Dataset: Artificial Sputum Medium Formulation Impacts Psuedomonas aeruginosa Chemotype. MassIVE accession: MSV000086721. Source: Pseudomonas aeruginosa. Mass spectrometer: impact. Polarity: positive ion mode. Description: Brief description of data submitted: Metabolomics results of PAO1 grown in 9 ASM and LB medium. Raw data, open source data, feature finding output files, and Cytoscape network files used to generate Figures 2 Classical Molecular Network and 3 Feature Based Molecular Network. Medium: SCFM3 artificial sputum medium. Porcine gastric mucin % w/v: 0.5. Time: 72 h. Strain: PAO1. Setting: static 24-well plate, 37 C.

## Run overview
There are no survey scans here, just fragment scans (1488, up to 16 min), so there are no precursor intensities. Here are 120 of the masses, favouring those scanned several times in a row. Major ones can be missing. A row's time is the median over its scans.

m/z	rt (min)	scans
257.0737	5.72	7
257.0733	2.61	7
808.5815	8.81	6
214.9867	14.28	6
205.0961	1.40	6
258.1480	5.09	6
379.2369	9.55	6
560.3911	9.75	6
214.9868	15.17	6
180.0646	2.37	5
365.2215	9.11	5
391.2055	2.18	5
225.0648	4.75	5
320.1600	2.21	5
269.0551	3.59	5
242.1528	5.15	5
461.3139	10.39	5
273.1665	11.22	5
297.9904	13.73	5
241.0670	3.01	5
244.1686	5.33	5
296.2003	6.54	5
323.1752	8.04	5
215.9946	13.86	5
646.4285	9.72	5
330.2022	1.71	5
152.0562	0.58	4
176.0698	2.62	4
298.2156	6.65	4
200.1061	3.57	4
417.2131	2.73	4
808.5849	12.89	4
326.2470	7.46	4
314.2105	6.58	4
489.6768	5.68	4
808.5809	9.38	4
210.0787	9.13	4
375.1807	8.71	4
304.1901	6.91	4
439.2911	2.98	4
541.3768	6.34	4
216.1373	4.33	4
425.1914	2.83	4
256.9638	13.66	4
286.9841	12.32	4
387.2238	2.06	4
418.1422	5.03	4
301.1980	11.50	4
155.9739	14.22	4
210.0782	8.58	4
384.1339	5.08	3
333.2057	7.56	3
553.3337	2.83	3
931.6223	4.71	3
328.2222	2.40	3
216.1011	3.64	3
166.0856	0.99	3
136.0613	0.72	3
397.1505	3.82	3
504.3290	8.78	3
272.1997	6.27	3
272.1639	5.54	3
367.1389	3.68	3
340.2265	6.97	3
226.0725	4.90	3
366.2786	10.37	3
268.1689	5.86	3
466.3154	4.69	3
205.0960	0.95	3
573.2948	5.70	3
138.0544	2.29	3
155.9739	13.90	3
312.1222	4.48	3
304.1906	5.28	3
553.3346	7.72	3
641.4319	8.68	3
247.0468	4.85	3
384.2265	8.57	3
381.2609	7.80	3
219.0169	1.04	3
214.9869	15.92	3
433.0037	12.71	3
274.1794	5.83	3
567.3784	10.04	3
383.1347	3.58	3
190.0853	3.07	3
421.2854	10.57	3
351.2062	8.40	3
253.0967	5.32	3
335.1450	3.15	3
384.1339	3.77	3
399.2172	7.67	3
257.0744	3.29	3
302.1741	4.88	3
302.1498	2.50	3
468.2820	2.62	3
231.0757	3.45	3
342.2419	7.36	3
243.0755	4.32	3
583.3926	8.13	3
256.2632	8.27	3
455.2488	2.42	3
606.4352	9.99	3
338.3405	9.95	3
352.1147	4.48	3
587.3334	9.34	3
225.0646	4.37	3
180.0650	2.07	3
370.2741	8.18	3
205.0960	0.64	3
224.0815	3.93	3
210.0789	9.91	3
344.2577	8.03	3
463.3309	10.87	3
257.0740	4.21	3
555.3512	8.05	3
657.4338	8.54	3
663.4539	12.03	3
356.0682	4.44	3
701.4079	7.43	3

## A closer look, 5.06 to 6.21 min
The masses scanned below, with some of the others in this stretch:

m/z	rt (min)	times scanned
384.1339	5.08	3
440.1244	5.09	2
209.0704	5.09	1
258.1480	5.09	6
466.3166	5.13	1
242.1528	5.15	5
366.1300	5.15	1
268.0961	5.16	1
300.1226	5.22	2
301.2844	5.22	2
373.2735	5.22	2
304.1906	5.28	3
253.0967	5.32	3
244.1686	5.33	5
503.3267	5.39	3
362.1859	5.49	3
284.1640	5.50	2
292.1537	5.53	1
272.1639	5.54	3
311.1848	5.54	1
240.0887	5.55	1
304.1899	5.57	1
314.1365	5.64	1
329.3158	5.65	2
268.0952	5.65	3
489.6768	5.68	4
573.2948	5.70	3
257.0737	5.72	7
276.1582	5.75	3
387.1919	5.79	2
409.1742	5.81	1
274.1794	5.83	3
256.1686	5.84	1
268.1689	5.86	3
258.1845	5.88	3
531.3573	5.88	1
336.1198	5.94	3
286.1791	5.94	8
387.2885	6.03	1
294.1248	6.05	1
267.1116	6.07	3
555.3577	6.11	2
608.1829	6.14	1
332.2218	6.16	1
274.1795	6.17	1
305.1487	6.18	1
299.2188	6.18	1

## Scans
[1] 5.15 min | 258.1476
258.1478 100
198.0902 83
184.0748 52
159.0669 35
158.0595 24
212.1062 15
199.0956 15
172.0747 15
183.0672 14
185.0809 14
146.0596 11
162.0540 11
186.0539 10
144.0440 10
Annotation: Level 3: related to the [M+H]+ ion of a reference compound, CCCCCC=CCc1c(C)c(O)c2ccccc2[n+]1[O-], with -C2H4 (-28.0313 Da). So [M+H]+ of C16H19NO2.
Peaks:
- 258.1478 C16H20NO2+ precursor
- 212.1062 C14H14NO+ (C2H6O lost)
- 198.0902 C13H12NO+ (C3H8O lost)
- 186.0539 C11H8NO2+ (C5H12 lost)
- 184.0748 C12H10NO+ (C4H10O lost)
- 183.0672 C12H9NO+•
- 172.0747 C11H10NO+ (C5H10O lost)
- 162.0540 C9H8NO2+ (C7H12 lost)
- 159.0669 C10H9NO+•
- 158.0595 C10H8NO+
- 146.0596 C9H8NO+
- 144.0440 C9H6NO+

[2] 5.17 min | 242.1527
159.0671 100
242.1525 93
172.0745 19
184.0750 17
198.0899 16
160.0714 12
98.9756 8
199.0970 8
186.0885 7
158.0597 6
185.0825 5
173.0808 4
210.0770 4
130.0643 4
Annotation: The ion is C16H20NO+. (p = 1.00).
Peaks:
- 242.1525 C16H20NO+ precursor
- 198.0899 C13H12NO+ (C3H8 lost)
- 184.0750 C12H10NO+ (C4H10 lost)
- 172.0745 C11H10NO+ (C5H10 lost)
- 159.0671 C10H9NO+•
- 158.0597 C10H8NO+ (C6H12 lost)

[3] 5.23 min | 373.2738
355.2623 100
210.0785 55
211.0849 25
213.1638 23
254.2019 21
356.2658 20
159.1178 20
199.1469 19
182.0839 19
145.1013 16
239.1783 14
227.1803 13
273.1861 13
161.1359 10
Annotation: cholic acid, CC(CCC(=O)O)C1CCC2C3C(O)CC4CC(O)CCC4(C)C3CC(O)C12C or a close isomer (C24H40O5, [M+H-2H2O]+). (p = 0.96). Likely class: Steroids and steroid derivatives.
Peaks:
- 355.2623 C24H35O2+ (H2O lost)
- 273.1861 C18H25O2+
- 254.2019 C19H26+•
- 239.1783 C18H23+
- 227.1803 C17H23+
- 213.1638 C16H21+
- 199.1469 C15H19+
- 145.1013 C11H13+
Ranked candidates for C24H40O5 [M+H-2H2O]+:
- cholic acid, CC(CCC(=O)O)C1CCC2C3C(O)CC4CC(O)CCC4(C)C3CC(O)C12C (48%)
- avicholic acid, CC(CCC(=O)O)C1C(O)CC2C3C(O)CC4CC(O)CCC4(C)C3CCC21C (6%)
- CC(CCC(=O)O)C1CC2C3C(O)CC4CC(O)CCC4(C)C3CC(O)C2(C)C1 (4%)
- CC(CCC(=O)O)C1CCC2C3C(O)CC4CC(O)CCC4(C)C3C(O)CC12C (3%)
- Cygnocholic acid, CC(CCC(=O)O)C1CC(O)C2C3C(O)CC4CC(O)CCC4(C)C3CCC12C (3%)
- none of these (36%)

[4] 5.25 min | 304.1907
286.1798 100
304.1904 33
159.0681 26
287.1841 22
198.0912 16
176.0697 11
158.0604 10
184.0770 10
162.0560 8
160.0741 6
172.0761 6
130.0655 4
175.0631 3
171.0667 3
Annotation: The ion is C18H26NO3+. (p = 0.97).
Peaks:
- 304.1904 C18H26NO3+ precursor
- 286.1798 C18H24NO2+ (H2O lost)
- 176.0697 C10H10NO2+
- 172.0761 C11H10NO+
- 159.0681 C10H9NO+•
- 158.0604 C10H8NO+

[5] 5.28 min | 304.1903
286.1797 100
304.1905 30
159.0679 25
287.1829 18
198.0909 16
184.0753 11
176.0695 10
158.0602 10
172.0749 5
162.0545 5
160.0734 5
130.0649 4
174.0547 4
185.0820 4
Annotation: The ion is C18H26NO3+. (p = 0.97).
Peaks:
- 304.1905 C18H26NO3+ precursor
- 286.1797 C18H24NO2+ (H2O lost)
- 176.0695 C10H10NO2+
- 174.0547 C10H8NO2+
- 172.0749 C11H10NO+
- 162.0545 C9H8NO2+
- 159.0679 C10H9NO+•
- 158.0602 C10H8NO+
- 130.0649 C9H8N+

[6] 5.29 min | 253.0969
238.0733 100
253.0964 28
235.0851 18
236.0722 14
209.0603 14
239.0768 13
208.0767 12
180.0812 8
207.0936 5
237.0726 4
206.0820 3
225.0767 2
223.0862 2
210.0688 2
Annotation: Likely formula C15H12N2O2 ([M+H]+, ion C15H13N2O2+). (p = 0.96).
Peaks:
- 253.0964 C15H13N2O2+ precursor
- 238.0733 C14H10N2O2+•
- 235.0851 C15H11N2O+ (H2O lost)
- 209.0603 C14H9O2+ (CH4N2 lost)
- 208.0767 C14H10NO+ (CH3NO lost)
- 180.0812 C13H10N+ (C2H3NO2 lost)
Ranked candidates for C15H12N2O2 [M+H]+:
- 1-amino-4-(methylamino)anthracene-9,10-dione, CNc1ccc(N)c2c1C(=O)c1ccccc1C2=O (35%)
- 1,3-diamino-2-methylanthracene-9,10-dione, Cc1c(N)cc2c(c1N)C(=O)c1ccccc1C2=O (3%)
- 1-amino-2-(methylamino)anthracene-9,10-dione, CNc1ccc2c(c1N)C(=O)c1ccccc1C2=O (3%)
- none of these (59%)

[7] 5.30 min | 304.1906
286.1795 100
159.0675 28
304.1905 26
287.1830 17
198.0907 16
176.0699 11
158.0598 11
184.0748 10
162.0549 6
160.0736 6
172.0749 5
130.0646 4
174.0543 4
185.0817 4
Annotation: The ion is C18H26NO3+. (p = 0.97).
Peaks:
- 304.1905 C18H26NO3+ precursor
- 286.1795 C18H24NO2+ (H2O lost)
- 176.0699 C10H10NO2+
- 172.0749 C11H10NO+
- 162.0549 C9H8NO2+
- 159.0675 C10H9NO+•
- 158.0598 C10H8NO+
- 130.0646 C9H8N+

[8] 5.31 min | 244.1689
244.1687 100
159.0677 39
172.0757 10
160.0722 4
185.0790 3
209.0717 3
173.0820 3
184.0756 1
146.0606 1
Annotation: Best structure, with high confidence: HHQ, CCCCCCCc1cc(=O)c2ccccc2[nH]1 (C16H21NO, [M+H]+). (p = 0.98).
Peaks:
- 244.1687 C16H22NO+ precursor
- 172.0757 C11H10NO+ (*CCc1cc(=O)c2ccccc2[nH]1)
- 159.0677 C10H9NO+•
Ranked candidates for C16H21NO [M+H]+:
- HHQ, CCCCCCCc1cc(=O)c2ccccc2[nH]1 (98%)
- none of these (2%)

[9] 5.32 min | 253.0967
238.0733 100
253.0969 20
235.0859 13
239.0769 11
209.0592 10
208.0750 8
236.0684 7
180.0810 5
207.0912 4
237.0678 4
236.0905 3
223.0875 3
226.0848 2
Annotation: Likely formula C15H12N2O2 ([M+H]+, ion C15H13N2O2+). (p = 0.99).
Peaks:
- 253.0969 C15H13N2O2+ precursor
- 238.0733 C14H10N2O2+•
- 236.0684 C15H10NO2+ (NH3 lost)
- 235.0859 C15H11N2O+ (H2O lost)
- 209.0592 C14H9O2+ (CH4N2 lost)
- 208.0750 C14H10NO+ (CH3NO lost)
- 180.0810 C13H10N+ (C2H3NO2 lost)
Ranked candidates for C15H12N2O2 [M+H]+:
- 1-amino-4-(methylamino)anthracene-9,10-dione, CNc1ccc(N)c2c1C(=O)c1ccccc1C2=O (35%)
- 1,3-diamino-2-methylanthracene-9,10-dione, Cc1c(N)cc2c(c1N)C(=O)c1ccccc1C2=O (3%)
- 1-amino-2-(methylamino)anthracene-9,10-dione, CNc1ccc2c(c1N)C(=O)c1ccccc1C2=O (3%)
- none of these (59%)

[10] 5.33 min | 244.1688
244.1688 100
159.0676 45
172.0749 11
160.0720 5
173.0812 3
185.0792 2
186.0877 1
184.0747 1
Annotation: Best structure, with high confidence: HHQ, CCCCCCCc1cc(=O)c2ccccc2[nH]1 (C16H21NO, [M+H]+). (p = 1.00).
Peaks:
- 244.1688 C16H22NO+ precursor
- 172.0749 C11H10NO+ (*CCc1cc(=O)c2ccccc2[nH]1)
- 159.0676 C10H9NO+•
Ranked candidates for C16H21NO [M+H]+:
- HHQ, CCCCCCCc1cc(=O)c2ccccc2[nH]1 (100%)
- none of these (0%)

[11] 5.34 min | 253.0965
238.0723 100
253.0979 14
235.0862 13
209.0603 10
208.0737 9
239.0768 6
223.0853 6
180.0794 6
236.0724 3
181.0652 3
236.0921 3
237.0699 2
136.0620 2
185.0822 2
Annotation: Likely formula C15H12N2O2 ([M+H]+, ion C15H13N2O2+). (p = 0.97). Likely class: Anthracenes.
Peaks:
- 253.0979 C15H13N2O2+ precursor
- 238.0723 C14H10N2O2+•
- 235.0862 C15H11N2O+ (H2O lost)
- 223.0853 C14H11N2O+ (CH2O lost)
- 209.0603 C14H9O2+ (CH4N2 lost)
- 208.0737 C14H10NO+ (CH3NO lost)
- 180.0794 C13H10N+ (C2H3NO2 lost)
Ranked candidates for C15H12N2O2 [M+H]+:
- 1-amino-4-(methylamino)anthracene-9,10-dione, CNc1ccc(N)c2c1C(=O)c1ccccc1C2=O (35%)
- 1,3-diamino-2-methylanthracene-9,10-dione, Cc1c(N)cc2c(c1N)C(=O)c1ccccc1C2=O (3%)
- 1-amino-2-(methylamino)anthracene-9,10-dione, CNc1ccc2c(c1N)C(=O)c1ccccc1C2=O (3%)
- none of these (59%)

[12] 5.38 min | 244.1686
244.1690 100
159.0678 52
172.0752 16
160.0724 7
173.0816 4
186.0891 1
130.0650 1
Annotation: Best structure, with high confidence: HHQ, CCCCCCCc1cc(=O)c2ccccc2[nH]1 (C16H21NO, [M+H]+). (p = 1.00).
Peaks:
- 244.1690 C16H22NO+ precursor
- 172.0752 C11H10NO+ (*CCc1cc(=O)c2ccccc2[nH]1)
- 159.0678 C10H9NO+•
Ranked candidates for C16H21NO [M+H]+:
- HHQ, CCCCCCCc1cc(=O)c2ccccc2[nH]1 (100%)
- none of these (0%)

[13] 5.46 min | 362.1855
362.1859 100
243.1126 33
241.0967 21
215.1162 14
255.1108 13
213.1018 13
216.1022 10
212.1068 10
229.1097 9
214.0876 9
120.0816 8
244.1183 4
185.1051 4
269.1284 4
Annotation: Tentative composition C22H24N3O2+. (p = 0.59).
Peaks:
- 362.1859 C22H24N3O2+ precursor
- 269.1284 C16H17N2O2+ (C6H7N lost)
- 255.1108 C15H15N2O2+
- 243.1126 C14H15N2O2+
- 241.0967 C14H13N2O2+
- 229.1097 C14H15NO2+•
- 216.1022 C13H14NO2+
- 215.1162 C13H15N2O+
- 213.1018 C13H13N2O+
- 212.1068 C14H14NO+
- 120.0816 C8H10N+

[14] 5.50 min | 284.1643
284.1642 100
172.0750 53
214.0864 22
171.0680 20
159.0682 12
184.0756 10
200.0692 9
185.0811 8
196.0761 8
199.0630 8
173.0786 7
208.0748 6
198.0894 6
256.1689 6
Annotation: Likely formula C18H21NO2 ([M+H]+, ion C18H22NO2+). (p = 0.93).
Peaks:
- 284.1642 C18H22NO2+ precursor
- 256.1689 C17H22NO+ (CO lost)
- 214.0864 C13H12NO2+ (C5H10 lost)
- 200.0692 C12H10NO2+ (C6H12 lost)
- 199.0630 C12H9NO2+•
- 198.0894 C13H12NO+ (C5H10O lost)
- 196.0761 C13H10NO+ (C5H12O lost)
- 184.0756 C12H10NO+
- 172.0750 C11H10NO+
- 171.0680 C11H9NO+•
- 159.0682 C10H9NO+•

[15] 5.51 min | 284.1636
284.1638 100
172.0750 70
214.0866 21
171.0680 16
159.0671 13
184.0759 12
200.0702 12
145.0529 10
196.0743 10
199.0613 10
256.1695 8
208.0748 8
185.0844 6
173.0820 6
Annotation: Likely formula C18H21NO2 ([M+H]+, ion C18H22NO2+). (p = 0.93).
Peaks:
- 284.1638 C18H22NO2+ precursor
- 256.1695 C17H22NO+ (CO lost)
- 214.0866 C13H12NO2+ (C5H10 lost)
- 200.0702 C12H10NO2+ (C6H12 lost)
- 199.0613 C12H9NO2+•
- 196.0743 C13H10NO+ (C5H12O lost)
- 184.0759 C12H10NO+
- 172.0750 C11H10NO+
- 171.0680 C11H9NO+•
- 159.0671 C10H9NO+•
- 145.0529 C9H7NO+•

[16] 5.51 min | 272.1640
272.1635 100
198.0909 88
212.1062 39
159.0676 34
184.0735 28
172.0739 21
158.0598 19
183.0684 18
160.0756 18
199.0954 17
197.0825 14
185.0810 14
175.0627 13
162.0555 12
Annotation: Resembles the [M+H]+ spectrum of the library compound (CCCCCC=CCc1c(C)c(O)c2ccccc2[n+]1[O-], m/z 286.1802); the precursor differs by -CH2. So [M+H]+ of C17H21NO2. Most simply one CH2 fewer (demethylated form or lower homolog), position undetermined. The formula is firmer than the structure.
Peaks:
- 272.1635 C17H22NO2+ precursor
- 212.1062 C14H14NO+ (C3H8O lost)
- 198.0909 C13H12NO+ (C4H10O lost)
- 197.0825 C13H11NO+•
- 183.0684 C12H9NO+•
- 175.0627 C10H9NO2+•
- 162.0555 C9H8NO2+
- 160.0756 C10H10NO+
- 159.0676 C10H9NO+•
- 158.0598 C10H8NO+

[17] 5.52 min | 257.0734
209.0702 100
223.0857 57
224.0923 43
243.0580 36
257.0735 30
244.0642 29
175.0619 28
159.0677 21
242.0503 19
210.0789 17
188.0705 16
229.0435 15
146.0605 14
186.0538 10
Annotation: Best formula C14H12N2OS as [M+H]+; not identified further.
Peaks:
- 257.0735 C14H13N2OS+ precursor
- 244.0642 C13H12N2OS+•
- 243.0580 C13H11N2OS+ (CH2 lost)
- 242.0503 C13H10N2OS+•
- 229.0435 C12H9N2OS+ (C2H4 lost)
- 224.0923 C14H12N2O+•
- 223.0857 C14H11N2O+ (H2S lost)
- 210.0789 C13H10N2O+•
- 209.0702 C13H9N2O+ (CH4S lost)
- 159.0677 C10H9NO+•
- 146.0605 C9H8NO+

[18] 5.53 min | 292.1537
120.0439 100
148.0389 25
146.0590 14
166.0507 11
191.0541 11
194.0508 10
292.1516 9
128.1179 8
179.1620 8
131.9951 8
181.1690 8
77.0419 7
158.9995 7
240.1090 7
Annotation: Likely formula C16H21NO4 ([M+H]+, ion C16H22NO4+). (p = 0.83).
Peaks:
- 292.1516 C16H22NO4+ precursor
- 166.0507 C8H8NO3+
- 148.0389 C8H6NO2+
- 146.0590 C9H8NO+
- 120.0439 C7H6NO+
Ranked candidates for C16H21NO4 [M+H]+:
- (3-oxo-1,4-benzoxazin-4-yl) octanoate, CCCCCCCC(=O)ON1C(=O)COc2ccccc21 (32%)
- CCCC(CCO)N1C(=O)C2(OCCO2)c2ccccc21 (4%)
- none of these (64%)

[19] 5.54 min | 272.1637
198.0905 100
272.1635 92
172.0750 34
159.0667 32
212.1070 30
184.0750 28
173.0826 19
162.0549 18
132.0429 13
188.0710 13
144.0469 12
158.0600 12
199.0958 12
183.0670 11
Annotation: Likely formula C17H21NO2 ([M+H]+, ion C17H22NO2+). (p = 0.96).
Peaks:
- 272.1635 C17H22NO2+ precursor
- 212.1070 C14H14NO+ (C3H8O lost)
- 198.0905 C13H12NO+ (C4H10O lost)
- 188.0710 C11H10NO2+ (C6H12 lost)
- 184.0750 C12H10NO+ (C5H12O lost)
- 183.0670 C12H9NO+•
- 173.0826 C11H11NO+•
- 172.0750 C11H10NO+
- 162.0549 C9H8NO2+
- 159.0667 C10H9NO+•
- 158.0600 C10H8NO+
- 132.0429 C8H6NO+
Ranked candidates for C17H21NO2 [M+H]+:
- HMHQ-N-oxide:db, CCCCC=CCc1c(C)c(O)c2ccccc2[n+]1[O-] (14%)
- CCCCCCC=Cc1cc(=O)c2ccccc2n1O (in silico) (11%)
- none of these (75%)

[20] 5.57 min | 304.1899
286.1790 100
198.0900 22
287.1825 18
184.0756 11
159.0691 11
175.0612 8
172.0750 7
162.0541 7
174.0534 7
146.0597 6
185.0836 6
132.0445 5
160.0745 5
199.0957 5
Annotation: Tentative composition C18H26NO3+. (p = 0.61).
Peaks:
- 286.1790 C18H24NO2+ (H2O lost)
- 174.0534 C10H8NO2+
- 172.0750 C11H10NO+
- 162.0541 C9H8NO2+
- 146.0597 C9H8NO+
- 132.0445 C8H6NO+

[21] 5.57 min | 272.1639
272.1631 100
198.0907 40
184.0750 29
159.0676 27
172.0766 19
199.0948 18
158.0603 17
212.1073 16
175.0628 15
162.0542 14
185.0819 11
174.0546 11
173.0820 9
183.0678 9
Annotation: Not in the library, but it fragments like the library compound (CCCCCC=CCc1c(C)c(O)c2ccccc2[n+]1[O-]) offset by -14.0157 = -CH2. That gives C17H21NO2 ([M+H]+). Reads as one CH2 fewer (demethylated form or lower homolog). Treat the relationship as a lead only.
Peaks:
- 272.1631 C17H22NO2+ precursor
- 212.1073 C14H14NO+ (C3H8O lost)
- 198.0907 C13H12NO+ (C4H10O lost)
- 185.0819 C12H11NO+•
- 184.0750 C12H10NO+ (C5H12O lost)
- 183.0678 C12H9NO+•
- 175.0628 C10H9NO2+•
- 174.0546 C10H8NO2+ (C7H14 lost)
- 172.0766 C11H10NO+
- 162.0542 C9H8NO2+
- 159.0676 C10H9NO+•
- 158.0603 C10H8NO+

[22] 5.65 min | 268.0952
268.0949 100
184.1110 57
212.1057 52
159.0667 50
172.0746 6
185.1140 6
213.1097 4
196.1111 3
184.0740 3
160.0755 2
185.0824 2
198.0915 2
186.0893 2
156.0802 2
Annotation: The ion is C16H14NO3+. (p = 1.00).
Peaks:
- 268.0949 C16H14NO3+ precursor
- 212.1057 C14H14NO+ (C2O2 lost)
- 196.1111 C14H14N+ (C2O3 lost)
- 184.1110 C13H14N+ (C3O3 lost)
- 172.0746 C11H10NO+ (C5H4O2 lost)
- 160.0755 C10H10NO+
- 159.0667 C10H9NO+•

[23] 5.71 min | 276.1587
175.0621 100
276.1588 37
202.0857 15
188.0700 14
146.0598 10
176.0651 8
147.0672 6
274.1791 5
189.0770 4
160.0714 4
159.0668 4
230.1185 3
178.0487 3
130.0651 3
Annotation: Likely formula C16H21NO3 ([M+H]+, ion C16H22NO3+). (p = 0.97). Likely class: Quinolines and derivatives.
Peaks:
- 276.1588 C16H22NO3+ precursor
- 202.0857 C12H12NO2+ (C4H10O lost)
- 188.0700 C11H10NO2+ (C5H12O lost)
- 175.0621 C10H9NO2+•
- 146.0598 C9H8NO+
Ranked candidates for C16H21NO3 [M+H]+:
- CCCCCCCc1c(O)c(O)c2ccccc2[n+]1[O-] (in silico) (10%)
- 3-hydroxy-2-(7-hydroxyheptyl)-1H-quinolin-4-one, OCCCCCCCc1nc2ccccc2c(O)c1O (in silico) (3%)
- none of these (87%)

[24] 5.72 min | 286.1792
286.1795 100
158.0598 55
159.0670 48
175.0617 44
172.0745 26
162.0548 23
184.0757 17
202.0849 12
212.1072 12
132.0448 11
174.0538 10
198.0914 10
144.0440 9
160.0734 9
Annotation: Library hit: CCCCCC=CCc1c(C)c(O)c2ccccc2[n+]1[O-]; C18H23NO2; [M+H]+.
Peaks:
- 286.1795 C18H24NO2+ precursor
- 212.1072 C14H14NO+ (C4H10O lost)
- 202.0849 C12H12NO2+ (C6H12 lost)
- 198.0914 C13H12NO+ (C5H12O lost)
- 184.0757 C12H10NO+
- 175.0617 C10H9NO2+•
- 174.0538 C10H8NO2+ (*c1c(C)c(O)c2ccccc2[n+]1[O-])
- 172.0745 C11H10NO+
- 162.0548 C9H8NO2+
- 159.0670 C10H9NO+•
- 158.0598 C10H8NO+
- 144.0440 C9H6NO+
- 132.0448 C8H6NO+

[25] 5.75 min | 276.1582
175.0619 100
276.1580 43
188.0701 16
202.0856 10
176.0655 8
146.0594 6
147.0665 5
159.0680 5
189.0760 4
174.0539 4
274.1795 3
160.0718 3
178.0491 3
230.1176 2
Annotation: Likely formula C16H21NO3 ([M+H]+, ion C16H22NO3+). (p = 0.98). Likely class: Quinolines and derivatives.
Peaks:
- 276.1580 C16H22NO3+ precursor
- 202.0856 C12H12NO2+ (C4H10O lost)
- 188.0701 C11H10NO2+ (C5H12O lost)
- 175.0619 C10H9NO2+•
- 146.0594 C9H8NO+
Ranked candidates for C16H21NO3 [M+H]+:
- CCCCCCCc1c(O)c(O)c2ccccc2[n+]1[O-] (in silico) (10%)
- 3-hydroxy-2-(7-hydroxyheptyl)-1H-quinolin-4-one, OCCCCCCCc1nc2ccccc2c(O)c1O (in silico) (3%)
- none of these (87%)

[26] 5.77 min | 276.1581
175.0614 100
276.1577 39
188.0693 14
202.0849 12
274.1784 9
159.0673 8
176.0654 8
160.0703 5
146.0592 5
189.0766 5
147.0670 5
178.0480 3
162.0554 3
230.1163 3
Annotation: Likely formula C16H21NO3 ([M+H]+, ion C16H22NO3+). (p = 0.98).
Peaks:
- 276.1577 C16H22NO3+ precursor
- 202.0849 C12H12NO2+ (C4H10O lost)
- 188.0693 C11H10NO2+ (C5H12O lost)
- 175.0614 C10H9NO2+•
- 146.0592 C9H8NO+
Ranked candidates for C16H21NO3 [M+H]+:
- CCCCCCCc1c(O)c(O)c2ccccc2[n+]1[O-] (in silico) (10%)
- 3-hydroxy-2-(7-hydroxyheptyl)-1H-quinolin-4-one, OCCCCCCCc1nc2ccccc2c(O)c1O (in silico) (3%)
- none of these (87%)

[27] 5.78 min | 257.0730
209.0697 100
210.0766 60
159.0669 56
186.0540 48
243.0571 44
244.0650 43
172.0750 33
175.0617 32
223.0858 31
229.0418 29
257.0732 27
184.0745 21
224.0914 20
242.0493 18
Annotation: Probably not a sample metabolite as such: calcium adduct ion, CaC10H19NO2S+. (p = 0.76)

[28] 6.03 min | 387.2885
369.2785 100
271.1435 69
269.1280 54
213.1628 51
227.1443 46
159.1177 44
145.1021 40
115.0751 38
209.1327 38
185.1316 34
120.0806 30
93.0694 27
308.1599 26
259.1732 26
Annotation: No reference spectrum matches. Formula: undetermined. Neutral losses: H2O to 369.2785. Fragments with one fitting formula: 120.0806 C8H10N+, 93.0694 C7H9+. Often a marker: 120.0806 (phenylalanine immonium); isomers are possible.

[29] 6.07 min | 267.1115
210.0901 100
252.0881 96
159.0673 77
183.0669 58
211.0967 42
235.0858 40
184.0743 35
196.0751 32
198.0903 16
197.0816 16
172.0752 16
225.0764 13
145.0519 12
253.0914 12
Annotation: Best formula C16H14N2O2 as [M+H]+; not identified further.
Peaks:
- 252.0881 C15H12N2O2+•
- 235.0858 C15H11N2O+ (CH4O lost)
- 225.0764 C14H11NO2+•
- 210.0901 C14H12NO+ (C2H3NO lost)
- 198.0903 C13H12NO+ (C3H3NO lost)
- 197.0816 C13H11NO+•
- 196.0751 C13H10NO+ (C3H5NO lost)
- 183.0669 C12H9NO+•
- 172.0752 C11H10NO+ (C5H5NO lost)
- 159.0673 C10H9NO+•
- 145.0519 C9H7NO+•

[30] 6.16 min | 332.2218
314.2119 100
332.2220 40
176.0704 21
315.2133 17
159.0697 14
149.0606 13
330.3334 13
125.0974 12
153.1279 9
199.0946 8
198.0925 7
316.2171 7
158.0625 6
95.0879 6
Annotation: Tentative composition C20H30NO3+. (p = 0.77).
Peaks:
- 332.2220 C20H30NO3+ precursor
- 314.2119 C20H28NO2+ (H2O lost)
- 176.0704 C10H10NO2+
- 153.1279 C10H17O+

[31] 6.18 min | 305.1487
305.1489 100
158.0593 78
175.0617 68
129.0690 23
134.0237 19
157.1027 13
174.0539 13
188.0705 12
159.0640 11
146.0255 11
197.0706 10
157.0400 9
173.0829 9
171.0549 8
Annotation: The ion is C19H22NaO2+. Another ion of the same compound would help confirm this. Much of the strong signal is not assigned to this ion.

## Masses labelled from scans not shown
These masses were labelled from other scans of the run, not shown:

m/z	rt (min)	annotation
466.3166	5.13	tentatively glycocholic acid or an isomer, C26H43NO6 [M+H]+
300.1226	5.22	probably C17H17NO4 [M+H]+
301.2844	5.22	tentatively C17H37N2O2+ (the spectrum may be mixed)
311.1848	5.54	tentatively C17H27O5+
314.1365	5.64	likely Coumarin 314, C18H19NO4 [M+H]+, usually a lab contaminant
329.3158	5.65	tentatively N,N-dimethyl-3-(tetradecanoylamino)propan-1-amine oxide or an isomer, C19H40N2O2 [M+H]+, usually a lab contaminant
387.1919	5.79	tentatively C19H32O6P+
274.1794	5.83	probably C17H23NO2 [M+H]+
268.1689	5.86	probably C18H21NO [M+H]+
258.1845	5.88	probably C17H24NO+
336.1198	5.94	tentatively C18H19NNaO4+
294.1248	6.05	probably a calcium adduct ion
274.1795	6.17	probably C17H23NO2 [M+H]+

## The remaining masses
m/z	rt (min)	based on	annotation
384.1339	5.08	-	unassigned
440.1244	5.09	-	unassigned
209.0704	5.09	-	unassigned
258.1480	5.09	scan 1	probably C16H19NO2 [M+H]+
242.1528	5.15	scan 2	C16H20NO+
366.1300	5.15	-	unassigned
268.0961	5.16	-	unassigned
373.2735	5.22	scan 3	cholic acid or an isomer, C24H40O5 [M+H-2H2O]+
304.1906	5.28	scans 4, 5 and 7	C18H26NO3+
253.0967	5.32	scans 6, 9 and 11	probably C15H12N2O2 [M+H]+
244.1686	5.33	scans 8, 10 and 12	HHQ, C16H21NO [M+H]+
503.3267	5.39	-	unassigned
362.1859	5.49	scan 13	tentatively C22H24N3O2+
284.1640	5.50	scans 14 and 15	probably C18H21NO2 [M+H]+
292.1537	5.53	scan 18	probably C16H21NO4 [M+H]+
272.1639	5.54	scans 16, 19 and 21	probably C17H21NO2 [M+H]+
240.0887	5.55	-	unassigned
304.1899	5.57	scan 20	tentatively C18H26NO3+
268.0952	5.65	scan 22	C16H14NO3+
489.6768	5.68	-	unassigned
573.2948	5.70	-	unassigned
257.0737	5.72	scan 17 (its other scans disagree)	probably C14H12N2OS [M+H]+
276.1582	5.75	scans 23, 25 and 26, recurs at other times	probably C16H21NO3 [M+H]+ (perhaps background, or a peak's tail)
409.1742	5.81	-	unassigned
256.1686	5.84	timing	probably [M+H-H2O]+ of the molecule that gives 274.1794 (C17H23NO2)
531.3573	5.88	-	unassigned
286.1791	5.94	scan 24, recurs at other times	putatively CCCCCC=CCc1c(C)c(O)c2ccccc2[n+]1[O-], C18H23NO2 [M+H]+ (perhaps background, or a peak's tail)
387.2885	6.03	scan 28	unassigned
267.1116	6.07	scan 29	probably C16H14N2O2 [M+H]+
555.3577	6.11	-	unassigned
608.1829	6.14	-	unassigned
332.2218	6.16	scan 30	tentatively C20H30NO3+
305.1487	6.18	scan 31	probably C19H22NaO2+ (the spectrum may be mixed)
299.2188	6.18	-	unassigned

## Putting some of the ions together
- At 5.83 min, 2 masses probably come from one molecule, C17H23NO2: 274.1794 [M+H]+ and 256.1686 [M+H-H2O]+.